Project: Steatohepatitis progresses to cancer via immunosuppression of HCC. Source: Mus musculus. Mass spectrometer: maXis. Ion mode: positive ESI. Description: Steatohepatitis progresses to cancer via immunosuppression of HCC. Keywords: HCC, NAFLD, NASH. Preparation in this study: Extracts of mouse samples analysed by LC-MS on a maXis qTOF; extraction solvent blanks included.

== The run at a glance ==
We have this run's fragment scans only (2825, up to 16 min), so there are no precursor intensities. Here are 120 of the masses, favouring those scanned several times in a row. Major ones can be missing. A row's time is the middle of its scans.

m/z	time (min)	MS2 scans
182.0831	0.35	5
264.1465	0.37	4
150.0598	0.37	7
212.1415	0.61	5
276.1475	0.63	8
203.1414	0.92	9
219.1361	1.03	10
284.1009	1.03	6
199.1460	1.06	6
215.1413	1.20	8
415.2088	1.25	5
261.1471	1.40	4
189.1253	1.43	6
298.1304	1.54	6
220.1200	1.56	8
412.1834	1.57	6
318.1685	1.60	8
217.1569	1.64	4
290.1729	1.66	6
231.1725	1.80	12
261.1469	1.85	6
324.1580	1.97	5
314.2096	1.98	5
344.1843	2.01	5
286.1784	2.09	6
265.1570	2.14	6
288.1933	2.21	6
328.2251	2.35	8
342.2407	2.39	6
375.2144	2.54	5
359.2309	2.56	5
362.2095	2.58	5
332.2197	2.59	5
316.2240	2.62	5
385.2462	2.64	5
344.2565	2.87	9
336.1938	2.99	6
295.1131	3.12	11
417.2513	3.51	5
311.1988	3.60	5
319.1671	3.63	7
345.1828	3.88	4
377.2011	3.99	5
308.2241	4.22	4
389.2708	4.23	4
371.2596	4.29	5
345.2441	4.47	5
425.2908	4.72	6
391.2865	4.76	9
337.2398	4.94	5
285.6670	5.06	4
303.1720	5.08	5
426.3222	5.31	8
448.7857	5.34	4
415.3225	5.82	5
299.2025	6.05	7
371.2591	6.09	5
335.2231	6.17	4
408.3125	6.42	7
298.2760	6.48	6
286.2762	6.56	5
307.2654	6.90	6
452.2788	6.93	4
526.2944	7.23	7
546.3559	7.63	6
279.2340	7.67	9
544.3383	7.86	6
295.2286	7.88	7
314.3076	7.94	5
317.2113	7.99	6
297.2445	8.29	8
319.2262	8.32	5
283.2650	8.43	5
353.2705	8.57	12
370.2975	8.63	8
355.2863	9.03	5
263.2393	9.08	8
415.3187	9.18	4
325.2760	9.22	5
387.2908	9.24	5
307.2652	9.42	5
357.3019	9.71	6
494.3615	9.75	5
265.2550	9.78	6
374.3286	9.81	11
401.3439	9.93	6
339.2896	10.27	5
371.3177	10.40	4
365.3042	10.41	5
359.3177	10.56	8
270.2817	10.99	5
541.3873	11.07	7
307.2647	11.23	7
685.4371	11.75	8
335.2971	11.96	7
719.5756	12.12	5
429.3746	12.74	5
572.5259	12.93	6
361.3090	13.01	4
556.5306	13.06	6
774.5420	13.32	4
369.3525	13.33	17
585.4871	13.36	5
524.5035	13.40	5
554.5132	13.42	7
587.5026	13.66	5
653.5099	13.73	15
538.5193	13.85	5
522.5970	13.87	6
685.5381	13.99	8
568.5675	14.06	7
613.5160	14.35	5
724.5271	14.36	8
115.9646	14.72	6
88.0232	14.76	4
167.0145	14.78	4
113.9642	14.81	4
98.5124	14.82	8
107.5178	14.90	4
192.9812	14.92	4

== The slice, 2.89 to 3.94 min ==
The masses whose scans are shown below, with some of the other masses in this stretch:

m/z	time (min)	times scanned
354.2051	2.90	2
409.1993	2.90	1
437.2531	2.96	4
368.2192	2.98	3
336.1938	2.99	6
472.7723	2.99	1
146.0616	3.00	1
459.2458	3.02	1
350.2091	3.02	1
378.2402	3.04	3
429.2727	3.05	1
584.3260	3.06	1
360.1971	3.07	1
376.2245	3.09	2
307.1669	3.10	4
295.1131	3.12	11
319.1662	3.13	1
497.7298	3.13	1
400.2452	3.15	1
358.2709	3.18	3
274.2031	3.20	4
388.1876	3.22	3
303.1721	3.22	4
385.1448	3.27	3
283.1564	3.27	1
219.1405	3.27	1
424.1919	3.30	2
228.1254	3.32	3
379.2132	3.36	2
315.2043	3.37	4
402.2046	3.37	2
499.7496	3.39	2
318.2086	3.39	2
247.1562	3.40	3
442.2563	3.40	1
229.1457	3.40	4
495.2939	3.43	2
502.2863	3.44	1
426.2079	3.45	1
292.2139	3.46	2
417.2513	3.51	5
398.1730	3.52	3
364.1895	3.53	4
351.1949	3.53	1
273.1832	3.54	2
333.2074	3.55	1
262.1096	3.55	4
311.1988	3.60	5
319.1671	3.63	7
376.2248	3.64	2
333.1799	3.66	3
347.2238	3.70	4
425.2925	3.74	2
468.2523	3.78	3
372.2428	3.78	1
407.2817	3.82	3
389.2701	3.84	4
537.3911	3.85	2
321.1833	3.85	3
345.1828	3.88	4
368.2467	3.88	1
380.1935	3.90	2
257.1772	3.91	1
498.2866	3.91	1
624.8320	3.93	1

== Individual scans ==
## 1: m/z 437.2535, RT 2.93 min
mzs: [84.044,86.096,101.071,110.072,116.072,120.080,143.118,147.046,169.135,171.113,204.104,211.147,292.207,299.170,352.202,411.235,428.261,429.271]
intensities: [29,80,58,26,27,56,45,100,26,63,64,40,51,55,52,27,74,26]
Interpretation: Low-mass fragments fit 116.072 C5H10NO2+, 101.071 C4H9N2O+, 86.096 C5H12N+. Possible markers: 86.096 (leucine or isoleucine immonium).

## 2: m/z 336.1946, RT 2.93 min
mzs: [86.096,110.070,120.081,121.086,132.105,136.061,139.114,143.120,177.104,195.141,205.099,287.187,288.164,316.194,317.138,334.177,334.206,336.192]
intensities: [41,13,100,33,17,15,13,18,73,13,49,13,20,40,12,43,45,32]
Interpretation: Tentatively Gly-Leu-Phe, CC(C)CC(NC(=O)CN)C(=O)NC(Cc1ccccc1)C(=O)O or a related isomer (C17H25N3O4, [M+H]+). A better scan would help confirm this. Confidence 0.51.
Peak formulas, by exact mass:
86.096 C5H12N+
120.081 C8H10N+
136.061 C4H10NO4+
139.114 C9H15O+ (C8H11N3O3 lost)
143.120 C7H15N2O+ (C10H11NO3 lost)
177.104 C10H13N2O+ (C7H13NO3 lost)
195.141 C12H19O2+ (C5H7N3O2 lost)
205.099 C11H13N2O2+ (C6H13NO2 lost)
336.192 C17H26N3O4+ (precursor)

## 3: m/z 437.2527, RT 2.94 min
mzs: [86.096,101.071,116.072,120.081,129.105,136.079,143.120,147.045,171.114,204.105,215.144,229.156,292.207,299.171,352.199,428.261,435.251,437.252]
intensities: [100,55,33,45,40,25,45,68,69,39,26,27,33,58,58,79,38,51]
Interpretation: Low-mass fragments fit 143.120 C7H15N2O+, 129.105 C6H13N2O+, 116.072 C5H10NO2+, 101.071 C4H9N2O+, 86.096 C5H12N+. Possible markers: 86.096 (leucine or isoleucine immonium).

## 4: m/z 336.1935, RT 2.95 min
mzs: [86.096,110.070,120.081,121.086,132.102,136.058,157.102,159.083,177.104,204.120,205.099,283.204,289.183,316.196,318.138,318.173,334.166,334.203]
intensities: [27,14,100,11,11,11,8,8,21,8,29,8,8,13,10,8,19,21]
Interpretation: Tentative composition C17H26N3O4+. Confidence 0.58.
Chance of each structure for C17H25N3O4 [M+H]+:
Phe-Gly-Leu, CC(C)CC(NC(=O)CNC(=O)C(N)Cc1ccccc1)C(=O)O: 0.21
Gly-Phe-Leu, CC(C)CC(NC(=O)C(Cc1ccccc1)NC(=O)CN)C(=O)O: 0.08
Leu-Gly-Phe, CC(C)CC(N)C(=O)NCC(=O)NC(Cc1ccccc1)C(=O)O: 0.05
Gly-Leu-Phe, CC(C)CC(NC(=O)CN)C(=O)NC(Cc1ccccc1)C(=O)O: 0.04
Phe-Gly-Ile, CCC(C)C(NC(=O)CNC(=O)C(N)Cc1ccccc1)C(=O)O: 0.03
other: 0.59
Peak formulas, by exact mass:
86.096 C5H12N+
110.070 C5H8N3+
120.081 C8H10N+
132.102 C6H14NO2+
157.102 C12H13+ (C5H13N3O4 lost)
159.083 C11H11O+ (C6H15N3O3 lost)
177.104 C10H13N2O+ (C7H13NO3 lost)
205.099 C11H13N2O2+ (C6H13NO2 lost)

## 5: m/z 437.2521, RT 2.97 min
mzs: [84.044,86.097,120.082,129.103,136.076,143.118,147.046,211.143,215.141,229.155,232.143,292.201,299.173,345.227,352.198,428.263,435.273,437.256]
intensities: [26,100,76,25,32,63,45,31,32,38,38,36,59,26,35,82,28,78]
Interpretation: Low-mass fragments fit 86.097 C5H12N+. Possible markers: 86.097 (leucine or isoleucine immonium).

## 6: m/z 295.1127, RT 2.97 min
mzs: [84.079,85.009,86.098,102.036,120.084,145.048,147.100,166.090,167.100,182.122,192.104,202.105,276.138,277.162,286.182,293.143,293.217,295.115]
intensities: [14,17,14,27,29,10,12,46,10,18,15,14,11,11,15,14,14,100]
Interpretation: The ion is C14H19N2O3S+. A better scan would help confirm this.

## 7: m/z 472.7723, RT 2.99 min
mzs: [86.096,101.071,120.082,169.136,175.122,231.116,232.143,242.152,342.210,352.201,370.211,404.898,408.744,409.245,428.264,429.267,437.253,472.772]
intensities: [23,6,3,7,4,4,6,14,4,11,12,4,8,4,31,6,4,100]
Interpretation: Low-mass fragments fit 101.071 C4H9N2O+, 86.096 C5H12N+. Possible markers: 86.096 (leucine or isoleucine immonium).

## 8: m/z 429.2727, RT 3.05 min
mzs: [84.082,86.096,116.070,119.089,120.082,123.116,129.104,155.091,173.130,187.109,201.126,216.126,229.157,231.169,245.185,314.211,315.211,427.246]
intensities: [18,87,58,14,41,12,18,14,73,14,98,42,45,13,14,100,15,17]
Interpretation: Tentative composition C20H37N4O6+. Confidence 0.57.
Peak formulas, by exact mass:
84.082 C5H10N+
86.096 C5H12N+
116.070 C5H10NO2+
120.082 C8H10N+
123.116 C9H15+
129.104 C6H13N2O+
173.130 C8H17N2O2+
187.109 C8H15N2O3+
201.126 C9H17N2O3+
216.126 C10H18NO4+
229.157 C11H21N2O3+
231.169 C11H23N2O3+ (C9H14N2O3 lost)
245.185 C12H25N2O3+ (C8H12N2O3 lost)
314.211 C15H28N3O4+ (C5H9NO2 lost)

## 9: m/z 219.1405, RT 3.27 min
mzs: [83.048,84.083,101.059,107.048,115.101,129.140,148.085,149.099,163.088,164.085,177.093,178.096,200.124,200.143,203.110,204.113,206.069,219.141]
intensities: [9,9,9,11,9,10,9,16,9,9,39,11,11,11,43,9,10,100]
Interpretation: Losses from the precursor: C3H6 to 177.093. Low-mass fragments fit 129.140 C7H17N2+, 84.083 C5H10N+. Possible markers: 84.083 (lysine or pipecolate immonium).

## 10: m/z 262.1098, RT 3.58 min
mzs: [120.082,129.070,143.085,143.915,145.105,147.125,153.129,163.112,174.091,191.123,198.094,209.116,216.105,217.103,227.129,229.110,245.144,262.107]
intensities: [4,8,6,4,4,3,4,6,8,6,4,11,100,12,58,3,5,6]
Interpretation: Tentative composition C14H16NO4+. A better scan would help confirm this. Confidence 0.84.
Peak formulas, by exact mass:
120.082 C8H10N+ (C6H6O4 lost)
129.070 C10H9+ (C4H7NO4 lost)
143.085 C11H11+ (C3H5NO4 lost)
163.112 C11H15O+ (C3HNO3 lost)
174.091 C11H12NO+ (C3H4O3 lost)
216.105 C13H14NO2+ (CH2O2 lost)
262.107 C14H16NO4+ (precursor)

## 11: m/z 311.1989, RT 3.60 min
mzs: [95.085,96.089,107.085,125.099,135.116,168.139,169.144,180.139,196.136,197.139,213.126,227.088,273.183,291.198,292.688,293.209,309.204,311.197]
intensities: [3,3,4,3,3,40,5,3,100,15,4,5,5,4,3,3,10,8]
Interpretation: Likely formula C16H26N2O4 ([M+H]+, ion C16H27N2O4+). Confidence 0.79. Likely class: Carboxylic acids and derivatives.
Chance of each structure for C16H26N2O4 [M+H]+:
CC(C)(C)CC(=O)N1CCCC1C(=O)N1CCC(C(=O)O)C1: 0.13
CCCCCC(=O)N1CCCC1C(=O)N1CCCC1C(=O)O (in silico): 0.06
other: 0.81
Peak formulas, by exact mass:
107.085 C8H11+
168.139 C10H18NO+ (C6H9NO3 lost)
196.136 C11H18NO2+ (C5H9NO2 lost)
273.183 C13H25N2O4+ (C3H2 lost)
311.197 C16H27N2O4+ (precursor)

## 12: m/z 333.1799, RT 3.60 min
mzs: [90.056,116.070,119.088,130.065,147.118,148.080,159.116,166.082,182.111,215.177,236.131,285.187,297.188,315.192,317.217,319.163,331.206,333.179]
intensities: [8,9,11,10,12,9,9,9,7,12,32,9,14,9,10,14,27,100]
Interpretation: Comes out with scan 11, and together they fit one molecule, C16H26N2O4, as [M+H]+ there and [M+Na]+ here. That would make the ion C16H26N2NaO4+.

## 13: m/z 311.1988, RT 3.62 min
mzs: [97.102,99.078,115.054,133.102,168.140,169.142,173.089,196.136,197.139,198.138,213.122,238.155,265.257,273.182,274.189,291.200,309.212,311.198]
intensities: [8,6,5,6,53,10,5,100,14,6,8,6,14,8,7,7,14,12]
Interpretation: Likely formula C16H26N2O4 ([M+H]+, ion C16H27N2O4+). Confidence 0.74. Likely class: Carboxylic acids and derivatives.
Chance of each structure for C16H26N2O4 [M+H]+:
CC(C)(C)CC(=O)N1CCCC1C(=O)N1CCC(C(=O)O)C1: 0.13
CCCCCC(=O)N1CCCC1C(=O)N1CCCC1C(=O)O (in silico): 0.06
other: 0.81
Peak formulas, by exact mass:
97.102 C7H13+
115.054 C9H7+
133.102 C10H13+ (C6H14N2O4 lost)
168.140 C10H18NO+ (C6H9NO3 lost)
196.136 C11H18NO2+ (C5H9NO2 lost)
273.182 C13H25N2O4+ (C3H2 lost)
311.198 C16H27N2O4+ (precursor)

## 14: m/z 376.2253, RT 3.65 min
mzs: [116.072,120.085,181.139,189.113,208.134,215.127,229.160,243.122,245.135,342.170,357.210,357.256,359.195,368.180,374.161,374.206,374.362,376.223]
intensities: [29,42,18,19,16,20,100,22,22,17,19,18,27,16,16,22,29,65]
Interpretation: Likely formula C20H29N3O4 ([M+H]+, ion C20H30N3O4+). A better scan would help confirm this. Confidence 0.77.
Chance of each structure for C20H29N3O4 [M+H]+:
Phe-Pro-Ile, CCC(C)C(NC(=O)C1CCCN1C(=O)C(N)Cc1ccccc1)C(=O)O: 0.28
CC(C)C(NC(=O)C1CCN(C(=O)C(N)Cc2ccccc2)CC1)C(=O)O: 0.05
other: 0.67
Peak formulas, by exact mass:
116.072 C5H10NO2+
189.113 C9H17O4+ (C11H13N3 lost)
208.134 C12H18NO2+ (C8H12N2O2 lost)
229.160 C16H21O+ (C4H9N3O3 lost)
245.135 C19H17+
359.195 C20H27N2O4+ (NH3 lost)
376.223 C20H30N3O4+ (precursor)

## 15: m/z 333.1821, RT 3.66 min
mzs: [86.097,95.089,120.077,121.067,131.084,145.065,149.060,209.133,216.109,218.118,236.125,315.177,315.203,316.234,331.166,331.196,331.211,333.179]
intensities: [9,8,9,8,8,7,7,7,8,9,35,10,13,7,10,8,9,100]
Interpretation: Elutes with scan 11, and together they fit one molecule, C16H26N2O4, as [M+H]+ there and [M+Na]+ here. That would make the ion C16H26N2NaO4+.
Peak formulas, by exact mass:
86.097 C5H12N+
120.077 C6H11NNa+
121.067 C8H9O+
236.125 C11H19NNaO3+ (C5H7NO lost)
333.179 C16H26N2NaO4+ (precursor)

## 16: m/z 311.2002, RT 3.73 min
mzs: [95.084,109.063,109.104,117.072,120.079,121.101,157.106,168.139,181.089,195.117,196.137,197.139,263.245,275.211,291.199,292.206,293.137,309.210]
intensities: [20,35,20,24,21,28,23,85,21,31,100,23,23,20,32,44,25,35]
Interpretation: Tentative composition C16H27N2O4+. A better scan would help confirm this.

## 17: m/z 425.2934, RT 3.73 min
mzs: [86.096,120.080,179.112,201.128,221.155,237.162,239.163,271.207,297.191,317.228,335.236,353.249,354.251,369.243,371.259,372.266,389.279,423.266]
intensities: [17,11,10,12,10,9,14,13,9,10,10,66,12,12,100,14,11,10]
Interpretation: Low-mass fragments fit 86.096 C5H12N+. Possible markers: 86.096 (leucine or isoleucine immonium).

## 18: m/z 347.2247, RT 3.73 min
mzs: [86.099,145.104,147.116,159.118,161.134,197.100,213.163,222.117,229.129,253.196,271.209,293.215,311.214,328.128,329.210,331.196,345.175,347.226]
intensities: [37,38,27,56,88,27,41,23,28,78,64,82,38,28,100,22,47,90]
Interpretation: Tentative composition C21H31O4+. Confidence 0.61.
Peak formulas, by exact mass:
145.104 C11H13+
147.116 C11H15+
159.118 C12H15+ (C9H16O4 lost)
161.134 C12H17+ (C9H14O4 lost)
213.163 C16H21+ (C5H10O4 lost)
253.196 C19H25+ (C2H6O4 lost)
271.209 C19H27O+ (C2H4O3 lost)
293.215 C18H29O3+ (C3H2O lost)
329.210 C21H29O3+ (H2O lost)
331.196 C20H27O4+ (CH4 lost)
347.226 C21H31O4+ (precursor)

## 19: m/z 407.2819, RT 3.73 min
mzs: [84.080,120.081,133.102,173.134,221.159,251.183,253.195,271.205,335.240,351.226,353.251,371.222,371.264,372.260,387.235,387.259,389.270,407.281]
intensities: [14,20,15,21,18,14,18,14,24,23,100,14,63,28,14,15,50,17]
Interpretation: Losses from the precursor: H2O to 389.270, 2 H2O to 371.264, 3 H2O to 353.251. Low-mass fragments fit 84.080 C5H10N+.

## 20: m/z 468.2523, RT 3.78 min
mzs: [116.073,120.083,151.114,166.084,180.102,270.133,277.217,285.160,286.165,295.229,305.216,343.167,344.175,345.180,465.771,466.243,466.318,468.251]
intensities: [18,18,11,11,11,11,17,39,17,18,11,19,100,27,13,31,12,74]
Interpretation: Low-mass fragments fit 116.073 C5H10NO2+.

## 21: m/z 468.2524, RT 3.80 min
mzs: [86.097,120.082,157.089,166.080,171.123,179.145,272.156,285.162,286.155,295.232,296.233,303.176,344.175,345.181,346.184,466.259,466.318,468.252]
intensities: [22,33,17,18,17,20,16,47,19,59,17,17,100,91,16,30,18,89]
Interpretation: Ranked ion formulas (unconfirmed): C26H34N3O5+, score 0.09. Low-mass fragments fit 86.097 C5H12N+. Possible markers: 86.097 (leucine or isoleucine immonium).

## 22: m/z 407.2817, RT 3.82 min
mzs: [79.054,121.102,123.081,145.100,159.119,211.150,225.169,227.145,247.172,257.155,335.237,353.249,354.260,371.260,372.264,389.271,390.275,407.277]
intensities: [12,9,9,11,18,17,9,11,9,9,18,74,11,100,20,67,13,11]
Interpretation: Tentatively 3-Dehydrocholic acid, CC(CCC(=O)O)C1CCC2C3C(O)CC4CC(=O)CCC4(C)C3CC(O)C12C or a related isomer (C24H38O5, [M+H]+). Confidence 0.51.
Chance of each structure for C24H38O5 [M+H]+:
3-Dehydrocholic acid, CC(CCC(=O)O)C1CCC2C3C(O)CC4CC(=O)CCC4(C)C3CC(O)C12C: 0.24
other: 0.76
Peak formulas, by exact mass:
79.054 C6H7+
121.102 C9H13+
123.081 C8H11O+
145.100 C11H13+
159.119 C12H15+
211.150 C16H19+
247.172 C16H23O2+ (C8H16O3 lost)
335.237 C24H31O+
353.249 C24H33O2+ (3 H2O lost)
371.260 C24H35O3+ (2 H2O lost)
389.271 C24H37O4+ (H2O lost)
407.277 C24H39O5+ (precursor)

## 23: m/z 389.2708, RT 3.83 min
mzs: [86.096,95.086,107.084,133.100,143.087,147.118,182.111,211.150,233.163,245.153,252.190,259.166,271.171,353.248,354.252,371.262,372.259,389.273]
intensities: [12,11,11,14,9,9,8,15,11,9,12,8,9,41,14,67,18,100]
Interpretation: Losses from the precursor: H2O to 371.262, 2 H2O to 353.248. Low-mass fragments fit 86.096 C5H12N+. Possible markers: 86.096 (leucine or isoleucine immonium).

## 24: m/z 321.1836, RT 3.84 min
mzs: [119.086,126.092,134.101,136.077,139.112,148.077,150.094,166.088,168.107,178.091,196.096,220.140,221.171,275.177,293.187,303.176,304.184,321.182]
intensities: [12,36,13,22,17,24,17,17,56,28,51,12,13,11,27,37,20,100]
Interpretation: The ion is C17H25N2O4+. A better scan would help confirm this.

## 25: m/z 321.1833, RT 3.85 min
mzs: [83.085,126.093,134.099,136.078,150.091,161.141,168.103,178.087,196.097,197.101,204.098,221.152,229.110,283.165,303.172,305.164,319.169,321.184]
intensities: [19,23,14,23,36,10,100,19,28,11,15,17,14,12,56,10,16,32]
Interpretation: Likely formula C17H24N2O4 ([M+H]+, ion C17H25N2O4+). A better scan would help confirm this. Confidence 0.77.
Peak formulas, by exact mass:
83.085 C6H11+
126.093 C7H12NO+ (C10H13NO3 lost)
136.078 C8H10NO+ (C9H15NO3 lost)
150.091 C9H12NO+ (C8H13NO3 lost)
168.103 C9H14NO2+ (C8H11NO2 lost)
178.087 C10H12NO2+ (C7H13NO2 lost)
196.097 C10H14NO3+ (C7H11NO lost)
283.165 C14H23N2O4+ (C3H2 lost)
303.172 C17H23N2O3+ (H2O lost)
321.184 C17H25N2O4+ (precursor)

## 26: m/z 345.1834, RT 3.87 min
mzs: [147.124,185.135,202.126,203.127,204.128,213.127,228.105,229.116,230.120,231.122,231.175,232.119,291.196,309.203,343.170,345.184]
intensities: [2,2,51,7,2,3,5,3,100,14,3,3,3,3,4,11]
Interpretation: Likely formula C19H24N2O4 ([M+H]+, ion C19H25N2O4+). Confidence 0.72.
Chance of each structure for C19H24N2O4 [M+H]+:
CC(C)C(NC(=O)C=Cc1ccccc1)C(=O)N1CCCC1C(=O)O: 0.16
O=C(O)C1CCCN1C(=O)C1CCCN1C(=O)CCc1ccccc1 (in silico): 0.07
other: 0.77
Peak formulas, by exact mass:
202.126 C13H16NO+ (C6H9NO3 lost)
228.105 C14H14NO2+ (C5H11NO2 lost)
230.120 C14H16NO2+ (C5H9NO2 lost)
345.184 C19H25N2O4+ (precursor)

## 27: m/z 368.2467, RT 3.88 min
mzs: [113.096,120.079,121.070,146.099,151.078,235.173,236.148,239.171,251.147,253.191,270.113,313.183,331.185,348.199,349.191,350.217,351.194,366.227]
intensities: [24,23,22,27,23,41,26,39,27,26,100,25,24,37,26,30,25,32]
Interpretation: Unassigned.

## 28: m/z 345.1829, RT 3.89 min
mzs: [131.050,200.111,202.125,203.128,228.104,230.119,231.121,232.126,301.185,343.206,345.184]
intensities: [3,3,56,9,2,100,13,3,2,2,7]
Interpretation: Likely formula C19H24N2O4 ([M+H]+, ion C19H25N2O4+). Confidence 0.73.
Chance of each structure for C19H24N2O4 [M+H]+:
CC(C)C(NC(=O)C=Cc1ccccc1)C(=O)N1CCCC1C(=O)O: 0.16
O=C(O)C1CCCN1C(=O)C1CCCN1C(=O)CCc1ccccc1 (in silico): 0.07
other: 0.77
Peak formulas, by exact mass:
202.125 C13H16NO+ (C6H9NO3 lost)
230.119 C14H16NO2+ (C5H9NO2 lost)
345.184 C19H25N2O4+ (precursor)

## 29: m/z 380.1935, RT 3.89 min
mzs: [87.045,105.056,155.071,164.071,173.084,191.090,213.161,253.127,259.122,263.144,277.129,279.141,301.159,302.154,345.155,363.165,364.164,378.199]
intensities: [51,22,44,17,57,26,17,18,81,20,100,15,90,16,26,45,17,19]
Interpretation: Tentative composition C16H30NO9+. A better scan would help confirm this. Confidence 0.73.
Chance of each structure:
CC(O)CC(=O)OC(C)CC(=O)OC(C)CC(=O)OC(C)CC(=O)O as [M+NH4]+: 0.24
COC(=O)CCOCC(N)(COCCC(=O)OC)COCCC(=O)OC as [M+H]+: 0.08
other: 0.68
Peak formulas, by exact mass:
87.045 C4H7O2+
105.056 C4H9O3+
155.071 C8H11O3+
164.071 C9H10NO2+
253.127 C10H21O7+ (C6H9NO2 lost)
277.129 C12H21O7+ (C4H9NO2 lost)
345.155 C16H25O8+ (H2O + NH3 lost)
363.165 C16H27O9+ (NH3 lost)
364.164 C15H26NO9+ (CH4 lost)

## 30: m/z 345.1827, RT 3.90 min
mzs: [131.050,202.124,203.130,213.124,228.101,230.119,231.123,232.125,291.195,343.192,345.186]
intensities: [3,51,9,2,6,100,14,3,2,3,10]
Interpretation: Likely formula C19H24N2O4 ([M+H]+, ion C19H25N2O4+). Confidence 0.73.
Chance of each structure for C19H24N2O4 [M+H]+:
CC(C)C(NC(=O)C=Cc1ccccc1)C(=O)N1CCCC1C(=O)O: 0.16
O=C(O)C1CCCN1C(=O)C1CCCN1C(=O)CCc1ccccc1 (in silico): 0.07
other: 0.77
Peak formulas, by exact mass:
202.124 C13H16NO+ (C6H9NO3 lost)
228.101 C14H14NO2+ (C5H11NO2 lost)
230.119 C14H16NO2+ (C5H9NO2 lost)
345.186 C19H25N2O4+ (precursor)

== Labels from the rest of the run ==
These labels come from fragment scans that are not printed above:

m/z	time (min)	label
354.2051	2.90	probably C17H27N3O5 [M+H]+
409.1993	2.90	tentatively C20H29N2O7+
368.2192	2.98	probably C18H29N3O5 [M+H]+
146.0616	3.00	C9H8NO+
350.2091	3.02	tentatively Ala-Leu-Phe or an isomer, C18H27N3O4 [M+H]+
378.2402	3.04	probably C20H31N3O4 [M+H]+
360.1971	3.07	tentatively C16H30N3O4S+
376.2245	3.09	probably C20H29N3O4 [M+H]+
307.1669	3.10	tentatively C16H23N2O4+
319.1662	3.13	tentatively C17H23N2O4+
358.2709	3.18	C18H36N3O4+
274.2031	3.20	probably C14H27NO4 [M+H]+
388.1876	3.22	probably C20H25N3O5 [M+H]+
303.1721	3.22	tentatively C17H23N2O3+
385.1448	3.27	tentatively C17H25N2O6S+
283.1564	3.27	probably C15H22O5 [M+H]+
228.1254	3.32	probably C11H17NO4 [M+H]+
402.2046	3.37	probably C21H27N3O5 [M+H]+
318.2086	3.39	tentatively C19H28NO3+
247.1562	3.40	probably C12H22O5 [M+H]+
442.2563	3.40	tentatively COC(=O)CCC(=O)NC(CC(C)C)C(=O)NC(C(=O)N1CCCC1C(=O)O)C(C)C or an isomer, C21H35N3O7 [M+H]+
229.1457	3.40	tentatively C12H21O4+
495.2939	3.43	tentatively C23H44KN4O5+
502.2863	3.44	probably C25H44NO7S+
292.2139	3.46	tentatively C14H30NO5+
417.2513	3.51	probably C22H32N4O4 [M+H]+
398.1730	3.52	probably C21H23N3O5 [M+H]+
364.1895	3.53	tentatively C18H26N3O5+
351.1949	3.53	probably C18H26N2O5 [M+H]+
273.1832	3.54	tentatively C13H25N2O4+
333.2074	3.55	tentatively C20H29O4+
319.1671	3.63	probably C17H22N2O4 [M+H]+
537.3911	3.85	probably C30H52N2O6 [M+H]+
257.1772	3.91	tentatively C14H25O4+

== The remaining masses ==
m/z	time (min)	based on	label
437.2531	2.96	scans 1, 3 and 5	not assigned
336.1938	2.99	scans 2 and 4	tentatively Gly-Leu-Phe or an isomer, C17H25N3O4 [M+H]+
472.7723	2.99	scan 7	not assigned
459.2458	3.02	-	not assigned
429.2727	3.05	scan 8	tentatively C20H37N4O6+
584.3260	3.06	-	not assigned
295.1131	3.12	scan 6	probably C14H19N2O3S+
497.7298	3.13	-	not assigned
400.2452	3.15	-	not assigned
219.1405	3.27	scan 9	not assigned
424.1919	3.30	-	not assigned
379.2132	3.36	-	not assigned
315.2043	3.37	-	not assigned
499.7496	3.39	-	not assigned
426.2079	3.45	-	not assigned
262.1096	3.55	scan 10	tentatively C14H16NO4+
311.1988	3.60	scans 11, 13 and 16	probably C16H26N2O4 [M+H]+
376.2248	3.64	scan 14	probably C20H29N3O4 [M+H]+
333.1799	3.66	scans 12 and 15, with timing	probably [M+Na]+ of the molecule that gives 311.1988 (C16H26N2O4)
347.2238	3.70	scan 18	tentatively C21H31O4+
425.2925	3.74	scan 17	not assigned
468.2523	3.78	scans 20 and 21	not assigned
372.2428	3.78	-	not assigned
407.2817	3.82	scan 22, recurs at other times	tentatively 3-Dehydrocholic acid or an isomer, C24H38O5 [M+H]+ (perhaps background, or a peak's tail)
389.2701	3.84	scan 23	not assigned
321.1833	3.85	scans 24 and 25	probably C17H24N2O4 [M+H]+
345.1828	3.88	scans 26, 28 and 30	probably C19H24N2O4 [M+H]+
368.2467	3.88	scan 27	not assigned
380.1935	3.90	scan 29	tentatively C16H30NO9+
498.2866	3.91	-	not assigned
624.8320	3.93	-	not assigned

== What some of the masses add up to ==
- At 3.60 min, 2 masses probably come from one molecule, C16H26N2O4: 311.1988 [M+H]+ and 333.1799 [M+Na]+.